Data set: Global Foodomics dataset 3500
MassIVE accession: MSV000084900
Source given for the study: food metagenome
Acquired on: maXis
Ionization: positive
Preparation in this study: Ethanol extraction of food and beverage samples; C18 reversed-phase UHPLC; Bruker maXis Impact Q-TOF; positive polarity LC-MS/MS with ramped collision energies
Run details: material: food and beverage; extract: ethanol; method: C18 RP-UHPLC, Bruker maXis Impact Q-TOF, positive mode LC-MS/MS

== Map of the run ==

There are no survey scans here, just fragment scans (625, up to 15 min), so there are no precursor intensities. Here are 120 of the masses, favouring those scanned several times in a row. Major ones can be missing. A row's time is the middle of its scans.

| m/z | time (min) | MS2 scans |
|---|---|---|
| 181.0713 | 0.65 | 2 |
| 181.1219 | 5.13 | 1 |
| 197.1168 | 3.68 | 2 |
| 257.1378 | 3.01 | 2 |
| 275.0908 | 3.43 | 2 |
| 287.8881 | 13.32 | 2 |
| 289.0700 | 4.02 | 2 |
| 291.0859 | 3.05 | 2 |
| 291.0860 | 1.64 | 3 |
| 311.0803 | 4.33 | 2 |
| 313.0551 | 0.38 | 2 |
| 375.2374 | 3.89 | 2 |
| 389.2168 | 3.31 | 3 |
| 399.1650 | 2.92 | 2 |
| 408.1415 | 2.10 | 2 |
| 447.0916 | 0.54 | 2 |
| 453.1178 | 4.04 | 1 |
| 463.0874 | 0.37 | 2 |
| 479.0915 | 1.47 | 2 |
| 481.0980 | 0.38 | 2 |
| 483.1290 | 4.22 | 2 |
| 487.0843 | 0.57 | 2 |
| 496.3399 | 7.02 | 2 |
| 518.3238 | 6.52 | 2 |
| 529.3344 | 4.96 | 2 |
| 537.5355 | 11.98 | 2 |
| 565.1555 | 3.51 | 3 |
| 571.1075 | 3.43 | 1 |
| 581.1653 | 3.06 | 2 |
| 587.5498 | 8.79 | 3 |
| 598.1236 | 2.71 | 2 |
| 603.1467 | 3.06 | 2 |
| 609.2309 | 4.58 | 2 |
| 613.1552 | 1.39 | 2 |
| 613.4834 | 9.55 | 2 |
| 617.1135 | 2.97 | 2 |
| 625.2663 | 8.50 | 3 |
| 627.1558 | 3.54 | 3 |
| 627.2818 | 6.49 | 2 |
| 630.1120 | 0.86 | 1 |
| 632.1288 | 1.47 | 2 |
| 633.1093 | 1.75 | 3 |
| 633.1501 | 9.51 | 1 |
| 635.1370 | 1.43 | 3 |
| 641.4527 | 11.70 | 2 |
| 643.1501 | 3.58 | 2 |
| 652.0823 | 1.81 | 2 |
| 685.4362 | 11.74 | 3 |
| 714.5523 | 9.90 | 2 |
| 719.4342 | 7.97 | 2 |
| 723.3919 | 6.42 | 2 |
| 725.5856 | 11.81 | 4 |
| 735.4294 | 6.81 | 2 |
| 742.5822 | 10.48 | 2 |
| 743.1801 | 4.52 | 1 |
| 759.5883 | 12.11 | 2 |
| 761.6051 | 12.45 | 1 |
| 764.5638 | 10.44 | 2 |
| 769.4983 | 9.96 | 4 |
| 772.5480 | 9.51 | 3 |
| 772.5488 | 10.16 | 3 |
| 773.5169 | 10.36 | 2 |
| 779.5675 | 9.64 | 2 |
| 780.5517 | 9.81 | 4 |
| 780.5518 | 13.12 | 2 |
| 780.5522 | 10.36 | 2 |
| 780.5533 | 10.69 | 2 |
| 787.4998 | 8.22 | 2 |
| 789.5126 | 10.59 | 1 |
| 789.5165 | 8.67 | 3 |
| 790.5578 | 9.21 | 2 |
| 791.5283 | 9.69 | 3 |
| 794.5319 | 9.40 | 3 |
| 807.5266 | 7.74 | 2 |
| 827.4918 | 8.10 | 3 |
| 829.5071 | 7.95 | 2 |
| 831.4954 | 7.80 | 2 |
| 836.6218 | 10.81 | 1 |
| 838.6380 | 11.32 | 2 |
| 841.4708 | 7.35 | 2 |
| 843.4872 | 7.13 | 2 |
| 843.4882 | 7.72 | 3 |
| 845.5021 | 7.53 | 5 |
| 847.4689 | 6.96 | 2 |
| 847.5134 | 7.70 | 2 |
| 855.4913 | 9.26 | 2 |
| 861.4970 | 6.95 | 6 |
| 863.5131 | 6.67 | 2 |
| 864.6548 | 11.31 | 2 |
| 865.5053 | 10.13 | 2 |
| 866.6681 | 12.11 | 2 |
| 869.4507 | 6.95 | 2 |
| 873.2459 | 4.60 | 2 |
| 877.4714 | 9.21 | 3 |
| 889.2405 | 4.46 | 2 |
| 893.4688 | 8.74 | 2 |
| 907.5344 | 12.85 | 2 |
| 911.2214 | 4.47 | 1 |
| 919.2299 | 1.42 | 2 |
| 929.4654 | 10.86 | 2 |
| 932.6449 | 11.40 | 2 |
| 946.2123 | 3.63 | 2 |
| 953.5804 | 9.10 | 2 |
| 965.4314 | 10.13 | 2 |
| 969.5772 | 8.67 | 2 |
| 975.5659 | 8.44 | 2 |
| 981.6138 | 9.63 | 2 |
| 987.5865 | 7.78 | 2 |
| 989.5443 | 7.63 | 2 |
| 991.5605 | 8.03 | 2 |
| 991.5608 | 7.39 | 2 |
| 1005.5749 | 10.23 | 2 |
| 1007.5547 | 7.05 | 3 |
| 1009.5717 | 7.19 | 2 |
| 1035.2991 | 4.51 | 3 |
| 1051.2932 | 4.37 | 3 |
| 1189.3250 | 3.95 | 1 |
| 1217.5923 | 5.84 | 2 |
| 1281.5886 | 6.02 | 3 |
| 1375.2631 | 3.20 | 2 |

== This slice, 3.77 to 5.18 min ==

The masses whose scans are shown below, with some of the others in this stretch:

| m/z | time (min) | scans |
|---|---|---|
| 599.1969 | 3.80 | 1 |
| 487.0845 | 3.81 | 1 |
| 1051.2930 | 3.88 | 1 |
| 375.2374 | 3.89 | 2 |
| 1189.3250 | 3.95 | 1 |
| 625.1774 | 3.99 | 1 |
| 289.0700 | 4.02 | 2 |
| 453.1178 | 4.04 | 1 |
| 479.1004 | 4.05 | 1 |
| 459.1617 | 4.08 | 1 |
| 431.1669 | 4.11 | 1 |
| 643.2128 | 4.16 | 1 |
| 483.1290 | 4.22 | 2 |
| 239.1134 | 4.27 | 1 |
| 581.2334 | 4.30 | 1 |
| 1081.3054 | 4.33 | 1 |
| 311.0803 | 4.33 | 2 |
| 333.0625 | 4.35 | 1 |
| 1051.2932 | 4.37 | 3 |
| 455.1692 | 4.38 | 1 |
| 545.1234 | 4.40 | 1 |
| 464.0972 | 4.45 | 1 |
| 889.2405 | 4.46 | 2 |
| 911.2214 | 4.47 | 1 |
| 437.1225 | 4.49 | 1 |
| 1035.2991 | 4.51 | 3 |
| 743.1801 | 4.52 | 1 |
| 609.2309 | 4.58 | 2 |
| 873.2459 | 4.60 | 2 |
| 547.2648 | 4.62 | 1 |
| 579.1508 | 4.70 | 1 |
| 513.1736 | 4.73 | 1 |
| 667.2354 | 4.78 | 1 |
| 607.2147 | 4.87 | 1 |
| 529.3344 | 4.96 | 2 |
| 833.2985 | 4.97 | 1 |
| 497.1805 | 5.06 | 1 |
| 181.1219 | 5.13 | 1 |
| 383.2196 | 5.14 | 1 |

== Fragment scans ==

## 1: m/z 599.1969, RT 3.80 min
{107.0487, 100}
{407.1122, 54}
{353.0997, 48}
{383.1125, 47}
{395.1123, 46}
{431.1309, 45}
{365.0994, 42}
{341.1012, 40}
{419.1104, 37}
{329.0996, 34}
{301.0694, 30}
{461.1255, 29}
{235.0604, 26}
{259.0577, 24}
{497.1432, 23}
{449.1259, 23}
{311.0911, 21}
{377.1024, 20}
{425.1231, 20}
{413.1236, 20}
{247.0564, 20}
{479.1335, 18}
[M+H]+ of C27H34O15, probably Phloretin + C-Hex, C-Hex, O=C(CCc1ccc(O)cc1)c1c(O)c(C2OC(CO)C(O)C(O)C2O)c(O)c(C2OC(CO)C(O)C(O)C2O)c1O.

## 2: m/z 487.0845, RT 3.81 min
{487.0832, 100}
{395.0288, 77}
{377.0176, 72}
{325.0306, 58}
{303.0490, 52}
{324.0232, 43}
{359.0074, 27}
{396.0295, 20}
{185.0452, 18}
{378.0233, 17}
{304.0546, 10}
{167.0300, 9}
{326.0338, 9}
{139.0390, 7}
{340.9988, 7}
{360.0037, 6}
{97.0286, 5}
Ion formula C21H20NaO12+; adduct and structure open.

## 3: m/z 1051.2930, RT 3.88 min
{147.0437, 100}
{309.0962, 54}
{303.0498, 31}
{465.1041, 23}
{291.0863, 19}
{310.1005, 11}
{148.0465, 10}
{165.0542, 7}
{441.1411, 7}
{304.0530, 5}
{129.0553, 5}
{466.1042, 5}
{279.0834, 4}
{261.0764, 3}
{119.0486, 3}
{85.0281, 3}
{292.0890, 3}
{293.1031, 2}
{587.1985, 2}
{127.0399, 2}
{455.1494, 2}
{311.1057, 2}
C47H55O27+; most likely C47H54O27 as [M+H]+. No structure assigned. Class: Flavonoids.
Peaks: 147.0437 C9H7O2+; 165.0542 C9H9O3+; 291.0863 C15H15O6+; 303.0498 C15H11O7+; 309.0962 C15H17O7+; 441.1411 C13H29O16+; 465.1041 C21H21O12+
Chance of each structure for C47H54O27 [M+H]+: 11% Camelliquercetiside A, CC1OC(OCC2OC(Oc3c(-c4ccc(O)c(O)c4)oc4cc(O)cc(O)c4c3=O)C(OC(=O)C=Cc3ccc(O)cc3)C(OC3OCC(O)C(O)C3O)C2O)C(O)C(OC2OC(CO)C(O)C(O)C2O)C1O; 89% none of these

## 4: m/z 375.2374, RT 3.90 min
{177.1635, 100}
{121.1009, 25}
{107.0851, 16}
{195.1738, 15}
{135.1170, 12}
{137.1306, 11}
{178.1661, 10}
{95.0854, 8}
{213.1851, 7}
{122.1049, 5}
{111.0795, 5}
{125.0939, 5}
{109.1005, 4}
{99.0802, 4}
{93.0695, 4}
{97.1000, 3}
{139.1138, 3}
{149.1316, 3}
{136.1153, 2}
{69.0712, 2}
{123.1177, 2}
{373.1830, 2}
[M+H]+ of C19H34O7; a weak lead is Tsangane L 3-glucoside, CC1=C(CCC(C)O)C(C)(C)CC(OC2OC(CO)C(O)C(O)C2O)C1 or something close to it. Class: Prenol lipids.
Peaks: 93.0695 C7H9+; 95.0854 C7H11+; 99.0802 C6H11O+; 107.0851 C8H11+; 109.1005 C8H13+; 111.0795 C7H11O+; 121.1009 C9H13+; 135.1170 C10H15+; 177.1635 C13H21+; 195.1738 C13H23O+; 213.1851 C13H25O2+
Chance of each structure for C19H34O7 [M+H]+: 34% Tsangane L 3-glucoside, CC1=C(CCC(C)O)C(C)(C)CC(OC2OC(CO)C(O)C(O)C2O)C1; 12% CC1=C(CCC(C)OC2OC(CO)C(O)C(O)C2O)C(C)(C)CC(O)C1; 54% none of these

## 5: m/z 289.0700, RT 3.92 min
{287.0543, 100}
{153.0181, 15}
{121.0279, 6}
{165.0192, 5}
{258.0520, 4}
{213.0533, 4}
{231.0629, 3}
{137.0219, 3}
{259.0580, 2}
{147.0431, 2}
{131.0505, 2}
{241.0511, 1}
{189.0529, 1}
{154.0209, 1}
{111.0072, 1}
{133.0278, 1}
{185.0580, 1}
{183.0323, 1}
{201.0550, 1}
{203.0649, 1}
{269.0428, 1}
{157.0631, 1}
Probably not a sample metabolite as such: calcium adduct ion, CaC9H17N2O6+.

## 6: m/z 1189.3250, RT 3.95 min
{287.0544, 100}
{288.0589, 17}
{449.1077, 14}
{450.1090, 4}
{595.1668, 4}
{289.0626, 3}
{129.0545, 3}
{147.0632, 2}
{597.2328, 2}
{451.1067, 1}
Ion formula C54H61O30+; adduct and structure open. Class: Flavonoids.
Peaks: 287.0544 C15H11O6+; 449.1077 C21H21O11+
Chance of each structure for C27H30O15 [2M+H]+: 18% kaempferol-3-O-rutinoside, CC1OC(OCC2OC(Oc3c(-c4ccc(O)cc4)oc4cc(O)cc(O)c4c3=O)C(O)C(O)C2O)C(O)C(O)C1O; 5% Kaempferol-7-O-neohesperidoside, CC1OC(OC2C(Oc3c(-c4ccc(O)cc4)oc4cc(O)cc(O)c4c3=O)OC(CO)C(O)C2O)C(O)C(O)C1O; 4% kaempferol 3-O-rhamnoside-7-O-glucoside, CC1OC(Oc2c(-c3ccc(O)cc3)oc3cc(OC4OC(CO)C(O)C(O)C4O)cc(O)c3c2=O)C(O)C(O)C1O; 4% Kaempferol 7-O-rutinoside, CC1OC(OCC2OC(Oc3cc(O)c4c(=O)c(O)c(-c5ccc(O)cc5)oc4c3)C(O)C(O)C2O)C(O)C(O)C1O; 3% Kaempferol-3-O-glucoside-3''-rhamnoside, CC1OC(OC2C(O)C(CO)OC(Oc3c(-c4ccc(O)cc4)oc4cc(O)cc(O)c4c3=O)C2O)C(O)C(O)C1O; 66% none of these

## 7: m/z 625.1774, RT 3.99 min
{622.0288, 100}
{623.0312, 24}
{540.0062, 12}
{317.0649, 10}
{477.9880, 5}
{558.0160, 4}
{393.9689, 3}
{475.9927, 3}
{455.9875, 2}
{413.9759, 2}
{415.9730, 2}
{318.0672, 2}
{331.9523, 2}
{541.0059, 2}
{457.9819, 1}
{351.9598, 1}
Ion formula C28H33O16+; adduct and structure open. Much of the strong signal is not assigned to this ion.

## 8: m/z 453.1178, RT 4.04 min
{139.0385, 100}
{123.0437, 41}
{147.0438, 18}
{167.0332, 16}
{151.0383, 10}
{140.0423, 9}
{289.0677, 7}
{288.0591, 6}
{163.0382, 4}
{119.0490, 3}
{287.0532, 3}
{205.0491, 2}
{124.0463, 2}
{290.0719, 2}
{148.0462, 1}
[M+H]+ of C24H20O9; a weak lead is Epigallocatechin 3-O-p-coumarate, O=C(C=Cc1ccc(O)cc1)OC1Cc2c(O)cc(O)cc2OC1c1cc(O)c(O)c(O)c1 or something close to it. Class: Flavonoids.
Peaks: 123.0437 C7H7O2+; 139.0385 C7H7O3+; 147.0438 C9H7O2+; 151.0383 C8H7O3+; 167.0332 C8H7O4+
Chance of each structure for C24H20O9 [M+H]+: 38% Epigallocatechin 3-O-p-coumarate, O=C(C=Cc1ccc(O)cc1)OC1Cc2c(O)cc(O)cc2OC1c1cc(O)c(O)c(O)c1; 62% none of these

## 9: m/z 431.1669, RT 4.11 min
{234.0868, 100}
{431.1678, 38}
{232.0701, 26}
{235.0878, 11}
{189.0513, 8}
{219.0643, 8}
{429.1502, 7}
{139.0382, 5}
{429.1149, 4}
C21H28NaO8+; most likely C21H28O8 as [M+Na]+. No structure assigned.
Peaks: 139.0382 C7H7O3+; 189.0513 C9H10NaO3+; 219.0643 C12H11O4+; 232.0701 C11H13NaO4+•; 431.1678 precursor
Chance of each structure for C21H28O8 [M+Na]+: 46% COc1cc(C(O)C(CO)Oc2c(OC)cc(CCCO)cc2OC)ccc1O; 6% COc1ccc(C(O)C(CO)Oc2c(OC)cc(C(C)O)cc2OC)cc1OC; 48% none of these

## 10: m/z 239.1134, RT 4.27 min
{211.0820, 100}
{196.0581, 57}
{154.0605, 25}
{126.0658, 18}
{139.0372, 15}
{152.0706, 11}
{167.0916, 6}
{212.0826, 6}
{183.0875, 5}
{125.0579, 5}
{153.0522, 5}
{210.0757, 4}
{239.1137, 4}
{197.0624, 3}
[M+H]+ of C10H14N4O3; best candidate, uncertain: 8-Ethoxycaffeine, CCOc1nc2c(c(=O)n(C)c(=O)n2C)n1C.
Peaks: 126.0658 C5H8N3O+; 139.0372 C5H5N3O2+•; 152.0706 C8H10NO2+ (loss of C2H5N3O); 154.0605 C6H8N3O2+ (loss of C4H7NO); 167.0916 C7H11N4O+ (loss of C3H4O2); 183.0875 C7H11N4O2+ (loss of C3H4O); 196.0581 C7H8N4O3+•; 211.0820 C8H11N4O3+ (loss of C2H4); 239.1137 precursor
Chance of each structure for C10H14N4O3 [M+H]+: 69% 8-Ethoxycaffeine, CCOc1nc2c(c(=O)n(C)c(=O)n2C)n1C; 31% none of these

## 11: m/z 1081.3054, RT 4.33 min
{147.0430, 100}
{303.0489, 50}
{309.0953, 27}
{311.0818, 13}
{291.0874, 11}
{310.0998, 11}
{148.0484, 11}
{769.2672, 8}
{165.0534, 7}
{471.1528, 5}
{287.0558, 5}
C48H57O28+; most likely C48H56O28 as [M+H]+. No structure assigned. Class: Flavonoids.
Peaks: 147.0430 C9H7O2+; 165.0534 C9H9O3+; 287.0558 C15H11O6+; 303.0489 C15H11O7+; 309.0953 C15H17O7+; 471.1528 C14H31O17+; 769.2672 C39H45O16+
Chance of each structure for C48H56O28 [M+H]+: 5% CC1OC(Oc2cc(O)c3c(=O)c(OC4OC(CO)C(O)C(O)C4OC4OC(CO)C(O)C(O)C4OC4OC(COC(=O)C=Cc5ccc(O)cc5)C(O)C(O)C4O)c(-c4ccc(O)c(O)c4)oc3c2)C(O)C(O)C1O (in silico); 3% CC1OC(OCC2OC(Oc3c(-c4ccc(O)c(O)c4)oc4cc(OC5OC(CO)C(O)C(O)C5O)cc(O)c4c3=O)C(OC3OC(COC(=O)C=Cc4ccc(O)cc4)C(O)C(O)C3O)C(O)C2O)C(O)C(O)C1O; 3% CC1OC(Oc2cc(O)c3c(=O)c(OC4OC(CO)C(O)C(O)C4OC4OC(COC(=O)C=Cc5ccc(O)cc5)C(O)C(O)C4OC4OC(CO)C(O)C(O)C4O)c(-c4ccc(O)c(O)c4)oc3c2)C(O)C(O)C1O (in silico); 89% none of these

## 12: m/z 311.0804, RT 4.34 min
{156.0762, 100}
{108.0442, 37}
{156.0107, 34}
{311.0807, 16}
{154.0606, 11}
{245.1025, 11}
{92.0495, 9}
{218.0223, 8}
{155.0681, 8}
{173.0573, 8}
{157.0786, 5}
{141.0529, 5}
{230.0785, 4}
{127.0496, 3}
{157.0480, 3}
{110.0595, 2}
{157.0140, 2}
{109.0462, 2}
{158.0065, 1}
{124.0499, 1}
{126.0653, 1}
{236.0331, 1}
[M+H]+ of C12H14N4O4S, probably Sulfadimethoxine, COc1cc(NS(=O)(=O)c2ccc(N)cc2)nc(OC)n1. Class: Benzene and substituted derivatives.
Peaks: 92.0495 C6H6N+; 108.0442 C6H6NO+; 154.0606 C6H8N3O2+; 156.0107 C6H6NO2S+; 156.0762 C6H10N3O2+; 218.0223 C6H8N3O4S+ (loss of C6H7N); 245.1025 C12H13N4O2+ (loss of H2O2S); 311.0807 precursor
Chance of each structure for C12H14N4O4S [M+H]+: 79% Sulfadimethoxine, COc1cc(NS(=O)(=O)c2ccc(N)cc2)nc(OC)n1; 9% sulphamoprine, COc1cc(OC)nc(NS(=O)(=O)c2ccc(N)cc2)n1; 5% Sulfadoxine, COc1ncnc(NS(=O)(=O)c2ccc(N)cc2)c1OC; 7% none of these

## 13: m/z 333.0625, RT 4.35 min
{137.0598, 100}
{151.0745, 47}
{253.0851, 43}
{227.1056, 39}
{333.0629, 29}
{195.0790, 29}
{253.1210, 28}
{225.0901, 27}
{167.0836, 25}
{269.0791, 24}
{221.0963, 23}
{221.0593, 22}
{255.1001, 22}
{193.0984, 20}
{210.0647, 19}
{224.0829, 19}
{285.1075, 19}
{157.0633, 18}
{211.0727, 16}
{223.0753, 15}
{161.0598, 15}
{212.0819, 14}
Elutes with scan 12, and together they fit one molecule, C12H14N4O4S, as [M+H]+ there and [M+Na]+ here. That would make the ion C12H14N4NaO4S+.

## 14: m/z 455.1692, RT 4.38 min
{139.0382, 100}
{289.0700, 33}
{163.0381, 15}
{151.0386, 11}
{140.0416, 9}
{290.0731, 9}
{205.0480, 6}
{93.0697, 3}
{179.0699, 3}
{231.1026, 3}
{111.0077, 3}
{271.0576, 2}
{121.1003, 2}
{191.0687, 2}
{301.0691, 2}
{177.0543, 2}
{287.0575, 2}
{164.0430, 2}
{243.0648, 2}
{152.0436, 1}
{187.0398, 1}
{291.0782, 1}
Tentative composition C25H27O8+.
Peaks: 139.0382 C7H7O3+; 151.0386 C8H7O3+; 163.0381 C9H7O3+; 205.0480 C11H9O4+; 289.0700 C15H13O6+

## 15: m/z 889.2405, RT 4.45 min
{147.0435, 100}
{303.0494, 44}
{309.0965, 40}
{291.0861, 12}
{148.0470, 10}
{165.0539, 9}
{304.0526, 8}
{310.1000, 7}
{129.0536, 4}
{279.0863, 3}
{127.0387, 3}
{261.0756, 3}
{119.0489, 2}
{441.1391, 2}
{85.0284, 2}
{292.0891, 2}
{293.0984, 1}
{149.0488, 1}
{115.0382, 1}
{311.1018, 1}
Neutral formula C41H44O22 ([M+H]+); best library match camelliquercetiside C, SMILES CC1OC(OCC2OC(Oc3c(-c4ccc(O)c(O)c4)oc4cc(O)cc(O)c4c3=O)C(OC(=O)C=Cc3ccc(O)cc3)C(OC3OCC(O)C(O)C3O)C2O)C(O)C(O)C1O. No standard was run, so an isomer is possible.
Peaks: 119.0489 C8H7O+; 127.0387 C6H7O3+; 129.0536 C6H9O3+; 147.0435 C9H7O2+; 165.0539 C9H9O3+; 261.0756 C14H13O5+; 279.0863 C14H15O6+; 291.0861 C15H15O6+; 303.0494 C15H11O7+; 309.0965 C15H17O7+; 441.1391 C20H25O11+

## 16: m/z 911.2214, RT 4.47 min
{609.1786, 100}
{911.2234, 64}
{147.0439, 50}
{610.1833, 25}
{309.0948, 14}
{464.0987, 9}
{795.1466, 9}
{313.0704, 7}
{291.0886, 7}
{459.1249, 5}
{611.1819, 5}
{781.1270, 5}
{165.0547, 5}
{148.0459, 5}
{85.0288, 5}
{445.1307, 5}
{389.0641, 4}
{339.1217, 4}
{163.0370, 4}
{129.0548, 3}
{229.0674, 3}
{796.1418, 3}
Elutes with scan 15, and together they fit one molecule, C41H44O22, as [M+H]+ there and [M+Na]+ here. camelliquercetiside C, CC1OC(OCC2OC(Oc3c(-c4ccc(O)c(O)c4)oc4cc(O)cc(O)c4c3=O)C(OC(=O)C=Cc3ccc(O)cc3)C(OC3OCC(O)C(O)C3O)C2O)C(O)C(O)C1O or a close isomer (C41H44O22, [M+Na]+). Class: Flavonoids.
Peaks: 85.0288 C4H5O2+; 147.0439 C9H7O2+; 165.0547 C9H9O3+; 313.0704 C17H13O6+; 339.1217 C20H19O5+; 911.2234 precursor
Chance of each structure for C41H44O22 [M+Na]+: 18% camelliquercetiside C, CC1OC(OCC2OC(Oc3c(-c4ccc(O)c(O)c4)oc4cc(O)cc(O)c4c3=O)C(OC(=O)C=Cc3ccc(O)cc3)C(OC3OCC(O)C(O)C3O)C2O)C(O)C(O)C1O; 3% CC1OC(OCC2OC(Oc3c(-c4ccc(O)c(O)c4)oc4cc(O)cc(O)c4c3=O)C(OC(=O)C=Cc3ccc(O)cc3)C(O)C2O)C(O)C(OC2OCC(O)C(O)C2O)C1O (in silico); 79% none of these

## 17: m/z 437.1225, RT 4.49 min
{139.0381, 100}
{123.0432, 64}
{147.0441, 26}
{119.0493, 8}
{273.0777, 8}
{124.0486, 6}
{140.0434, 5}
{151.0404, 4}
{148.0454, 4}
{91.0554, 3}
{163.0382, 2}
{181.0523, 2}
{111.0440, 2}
C24H21O8+; most likely C24H20O8 as [M+H]+. No structure assigned. Class: Flavonoids.
Peaks: 119.0493 C8H7O+; 123.0432 C7H7O2+; 139.0381 C7H7O3+; 147.0441 C9H7O2+
Chance of each structure for C24H20O8 [M+H]+: 20% O=C(C=Cc1ccc(O)cc1)OC1Cc2c(O)cc(O)cc2OC1c1ccc(O)c(O)c1 (in silico); 80% none of these

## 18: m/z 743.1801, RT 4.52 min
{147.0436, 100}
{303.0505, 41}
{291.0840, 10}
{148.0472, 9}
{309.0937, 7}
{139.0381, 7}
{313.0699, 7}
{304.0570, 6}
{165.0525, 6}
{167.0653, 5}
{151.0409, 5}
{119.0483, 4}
Ion formula C35H35O18+; adduct and structure open. Class: Flavonoids.
Peaks: 119.0483 C8H7O+; 139.0381 C7H7O3+; 147.0436 C9H7O2+; 291.0840 C15H15O6+; 303.0505 C15H11O7+; 313.0699 C17H13O6+

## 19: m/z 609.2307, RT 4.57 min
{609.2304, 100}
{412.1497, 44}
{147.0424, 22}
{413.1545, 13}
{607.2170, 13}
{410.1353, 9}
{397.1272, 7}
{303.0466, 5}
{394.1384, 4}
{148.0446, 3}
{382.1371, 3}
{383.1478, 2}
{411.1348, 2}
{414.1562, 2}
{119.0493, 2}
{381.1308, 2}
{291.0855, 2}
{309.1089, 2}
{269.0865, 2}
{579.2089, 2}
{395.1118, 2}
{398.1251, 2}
C31H38NaO11+; most likely C31H38O11 as [M+Na]+. No structure assigned.
Peaks: 119.0493 C8H7O+; 291.0855 C15H15O6+; 303.0466 C13H12NaO7+; 309.1089 C17H18NaO4+; 383.1478 C22H23O6+; 397.1272 C22H21O7+; 410.1353 C23H22O7+•; 609.2304 precursor
Chance of each structure for C31H38O11 [M+Na]+: 10% COc1cc(C(O)C(CO)Oc2c(OC)cc(C3Oc4c(OC)cc(CCCO)cc4C3CO)cc2OC)ccc1O; 6% COc1cc(CC2COC(c3cc(OC)c(OC(CO)C(O)c4ccc(O)c(OC)c4)c(OC)c3)C2CO)ccc1O; 3% COc1ccc(C(O)C(CO)Oc2c(OC)cc(C3Oc4c(OC)cc(CCCO)cc4C3CO)cc2OC)cc1O; 81% none of these

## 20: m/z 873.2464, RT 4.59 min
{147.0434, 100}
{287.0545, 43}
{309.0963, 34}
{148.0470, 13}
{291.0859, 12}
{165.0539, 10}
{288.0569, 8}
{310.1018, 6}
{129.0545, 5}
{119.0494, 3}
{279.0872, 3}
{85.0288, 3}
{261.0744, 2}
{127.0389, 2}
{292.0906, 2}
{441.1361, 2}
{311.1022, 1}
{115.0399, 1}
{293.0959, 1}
Neutral formula C41H44O21 ([M+H]+); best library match camellikaempferoside A, SMILES o1c(-c2ccc(O)cc2)c(OC2OC(COC3OC(C)C(O)C(O)C3O)C(O)C(OC3OCC(O)C(O)C3O)C2OC(=O)C=Cc2ccc(O)cc2)c(=O)c2c(O)cc(O)cc12. Regioisomers cannot be ruled out by MS2. Compound class: Flavonoids.
Peaks: 119.0494 C8H7O+; 127.0389 C6H7O3+; 129.0545 C6H9O3+; 147.0434 C9H7O2+; 165.0539 C9H9O3+; 261.0744 C14H13O5+; 287.0545 C15H11O6+; 291.0859 C15H15O6+; 293.0959 C22H13O+; 309.0963 C15H17O7+; 441.1361 C20H25O11+

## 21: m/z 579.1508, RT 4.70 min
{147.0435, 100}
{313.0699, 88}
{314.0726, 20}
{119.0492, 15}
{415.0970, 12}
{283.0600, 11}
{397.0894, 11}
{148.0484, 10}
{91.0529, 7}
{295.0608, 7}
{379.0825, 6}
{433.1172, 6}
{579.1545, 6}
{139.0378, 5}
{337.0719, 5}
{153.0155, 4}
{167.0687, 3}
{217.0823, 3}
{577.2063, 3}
C30H27O12+; most likely C30H26O12 as [M+H]+. No structure assigned. Class: Flavonoids.
Peaks: 119.0492 C8H7O+; 139.0378 C7H7O3+; 147.0435 C9H7O2+; 283.0600 C16H11O5+; 295.0608 C17H11O5+; 313.0699 C17H13O6+; 397.0894 C21H17O8+; 415.0970 C28H15O4+; 579.1545 precursor
Chance of each structure for C30H26O12 [M+H]+: 32% Vitexin 2''-O-p-coumarate, O=C(C=Cc1ccc(O)cc1)OC1C(c2c(O)cc(O)c3c(=O)cc(-c4ccc(O)cc4)oc23)OC(CO)C(O)C1O; 14% O=C(C=Cc1ccc(O)cc1)OCC1OC(c2c(O)cc(O)c3c(=O)cc(-c4ccc(O)cc4)oc23)C(O)C(O)C1O (in silico); 54% none of these

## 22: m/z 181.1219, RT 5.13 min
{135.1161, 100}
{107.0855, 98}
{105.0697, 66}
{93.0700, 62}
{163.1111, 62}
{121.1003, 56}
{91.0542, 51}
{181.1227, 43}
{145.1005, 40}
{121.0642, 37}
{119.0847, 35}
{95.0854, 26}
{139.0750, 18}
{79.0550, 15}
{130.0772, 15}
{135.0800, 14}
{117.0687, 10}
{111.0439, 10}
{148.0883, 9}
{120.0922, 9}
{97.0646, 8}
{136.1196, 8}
C11H17O2+; most likely C11H16O2 as [M+H]+. No structure assigned.
Peaks: 79.0550 C6H7+; 91.0542 C7H7+ (loss of C4H10O2); 93.0700 C7H9+ (loss of C4H8O2); 95.0854 C7H11+ (loss of C4H6O2); 97.0646 C6H9O+ (loss of C5H8O); 105.0697 C8H9+ (loss of C3H8O2); 107.0855 C8H11+ (loss of C3H6O2); 111.0439 C6H7O2+ (loss of C5H10); 117.0687 C9H9+; 119.0847 C9H11+ (loss of C2H6O2); 121.0642 C8H9O+ (loss of C3H8O); 121.1003 C9H13+ (loss of C2H4O2); 130.0772 C10H10+•; 135.0800 C9H11O+ (loss of C2H6O); 135.1161 C10H15+ (loss of CH2O2); 139.0750 C8H11O2+ (loss of C3H6); 145.1005 C11H13+ (loss of 2 H2O); 163.1111 C11H15O+ (loss of H2O); 181.1227 precursor
Chance of each structure for C11H16O2 [M+H]+: 14% Dihydroactinidiolide, CC1(C)CCCC2(C)OC(=O)C=C12; 86% none of these

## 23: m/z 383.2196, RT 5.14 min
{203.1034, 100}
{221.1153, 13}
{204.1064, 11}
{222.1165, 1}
Comes out with scan 22, and together they fit one molecule, C11H16O2, as [M+H]+ there and [2M+Na]+ here. The ion is then C22H32NaO4+.
Peaks: 203.1034 C11H16NaO2+

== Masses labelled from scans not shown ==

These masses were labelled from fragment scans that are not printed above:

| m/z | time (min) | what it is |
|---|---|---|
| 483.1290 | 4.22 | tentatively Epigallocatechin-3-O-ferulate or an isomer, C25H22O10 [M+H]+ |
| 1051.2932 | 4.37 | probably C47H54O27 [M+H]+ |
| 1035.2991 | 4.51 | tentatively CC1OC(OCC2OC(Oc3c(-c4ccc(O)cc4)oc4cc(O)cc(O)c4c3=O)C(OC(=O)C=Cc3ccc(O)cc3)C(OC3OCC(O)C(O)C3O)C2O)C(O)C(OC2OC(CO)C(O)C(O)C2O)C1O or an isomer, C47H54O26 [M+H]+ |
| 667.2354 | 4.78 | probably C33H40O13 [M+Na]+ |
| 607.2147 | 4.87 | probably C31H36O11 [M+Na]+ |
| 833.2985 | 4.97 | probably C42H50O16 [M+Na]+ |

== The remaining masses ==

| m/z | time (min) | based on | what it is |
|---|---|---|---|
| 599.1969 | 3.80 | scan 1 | likely Phloretin + C-Hex, C-Hex, C27H34O15 [M+H]+ |
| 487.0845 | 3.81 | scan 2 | probably C21H20NaO12+ |
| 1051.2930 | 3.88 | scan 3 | probably C47H54O27 [M+H]+ |
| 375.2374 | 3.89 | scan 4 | tentatively Tsangane L 3-glucoside or an isomer, C19H34O7 [M+H]+ |
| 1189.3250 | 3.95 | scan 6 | C54H61O30+ |
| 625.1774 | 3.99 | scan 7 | probably C28H33O16+ (the spectrum may be mixed) |
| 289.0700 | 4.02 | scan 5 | probably a calcium adduct ion |
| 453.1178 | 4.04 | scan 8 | tentatively Epigallocatechin 3-O-p-coumarate or an isomer, C24H20O9 [M+H]+ |
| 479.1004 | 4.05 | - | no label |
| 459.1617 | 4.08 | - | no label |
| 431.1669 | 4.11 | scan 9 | probably C21H28O8 [M+Na]+ |
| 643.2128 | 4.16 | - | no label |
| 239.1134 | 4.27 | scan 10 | tentatively 8-Ethoxycaffeine, C10H14N4O3 [M+H]+ |
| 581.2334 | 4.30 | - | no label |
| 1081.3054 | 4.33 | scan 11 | probably C48H56O28 [M+H]+ |
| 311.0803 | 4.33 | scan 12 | likely Sulfadimethoxine, C12H14N4O4S [M+H]+, often an added standard |
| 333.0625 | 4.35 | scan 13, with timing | probably [M+Na]+ of the molecule that gives 311.0803 (likely Sulfadimethoxine), often an added standard |
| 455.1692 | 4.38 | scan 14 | tentatively C25H27O8+ |
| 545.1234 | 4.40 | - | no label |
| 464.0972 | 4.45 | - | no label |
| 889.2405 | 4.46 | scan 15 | putatively camelliquercetiside C or an isomer, C41H44O22 [M+H]+ |
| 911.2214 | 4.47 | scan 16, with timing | probably [M+Na]+ of the molecule that gives 889.2405 (putatively camelliquercetiside C or an isomer) |
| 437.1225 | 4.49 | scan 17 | probably C24H20O8 [M+H]+ |
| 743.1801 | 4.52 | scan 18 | C35H35O18+ |
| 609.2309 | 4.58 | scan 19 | probably C31H38O11 [M+Na]+ |
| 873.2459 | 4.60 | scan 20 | putatively camellikaempferoside A or an isomer, C41H44O21 [M+H]+ |
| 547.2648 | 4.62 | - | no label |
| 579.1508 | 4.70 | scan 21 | probably C30H26O12 [M+H]+ |
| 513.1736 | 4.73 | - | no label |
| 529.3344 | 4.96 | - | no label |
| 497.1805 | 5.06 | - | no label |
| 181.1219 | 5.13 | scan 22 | probably C11H16O2 [M+H]+ |
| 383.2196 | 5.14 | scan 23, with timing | probably [2M+Na]+ of the molecule that gives 181.1219 (C11H16O2) |

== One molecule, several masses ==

- At 4.33 min, 2 masses probably come from one molecule, likely Sulfadimethoxine (C12H14N4O4S), often an added standard: 311.0803 [M+H]+ and 333.0625 [M+Na]+.
- At 4.46 min, 2 masses probably come from one molecule, putatively camelliquercetiside C or an isomer (C41H44O22): 889.2405 [M+H]+ and 911.2214 [M+Na]+.
- At 5.13 min, 2 masses probably come from one molecule, C11H16O2: 181.1219 [M+H]+ and 383.2196 [2M+Na]+.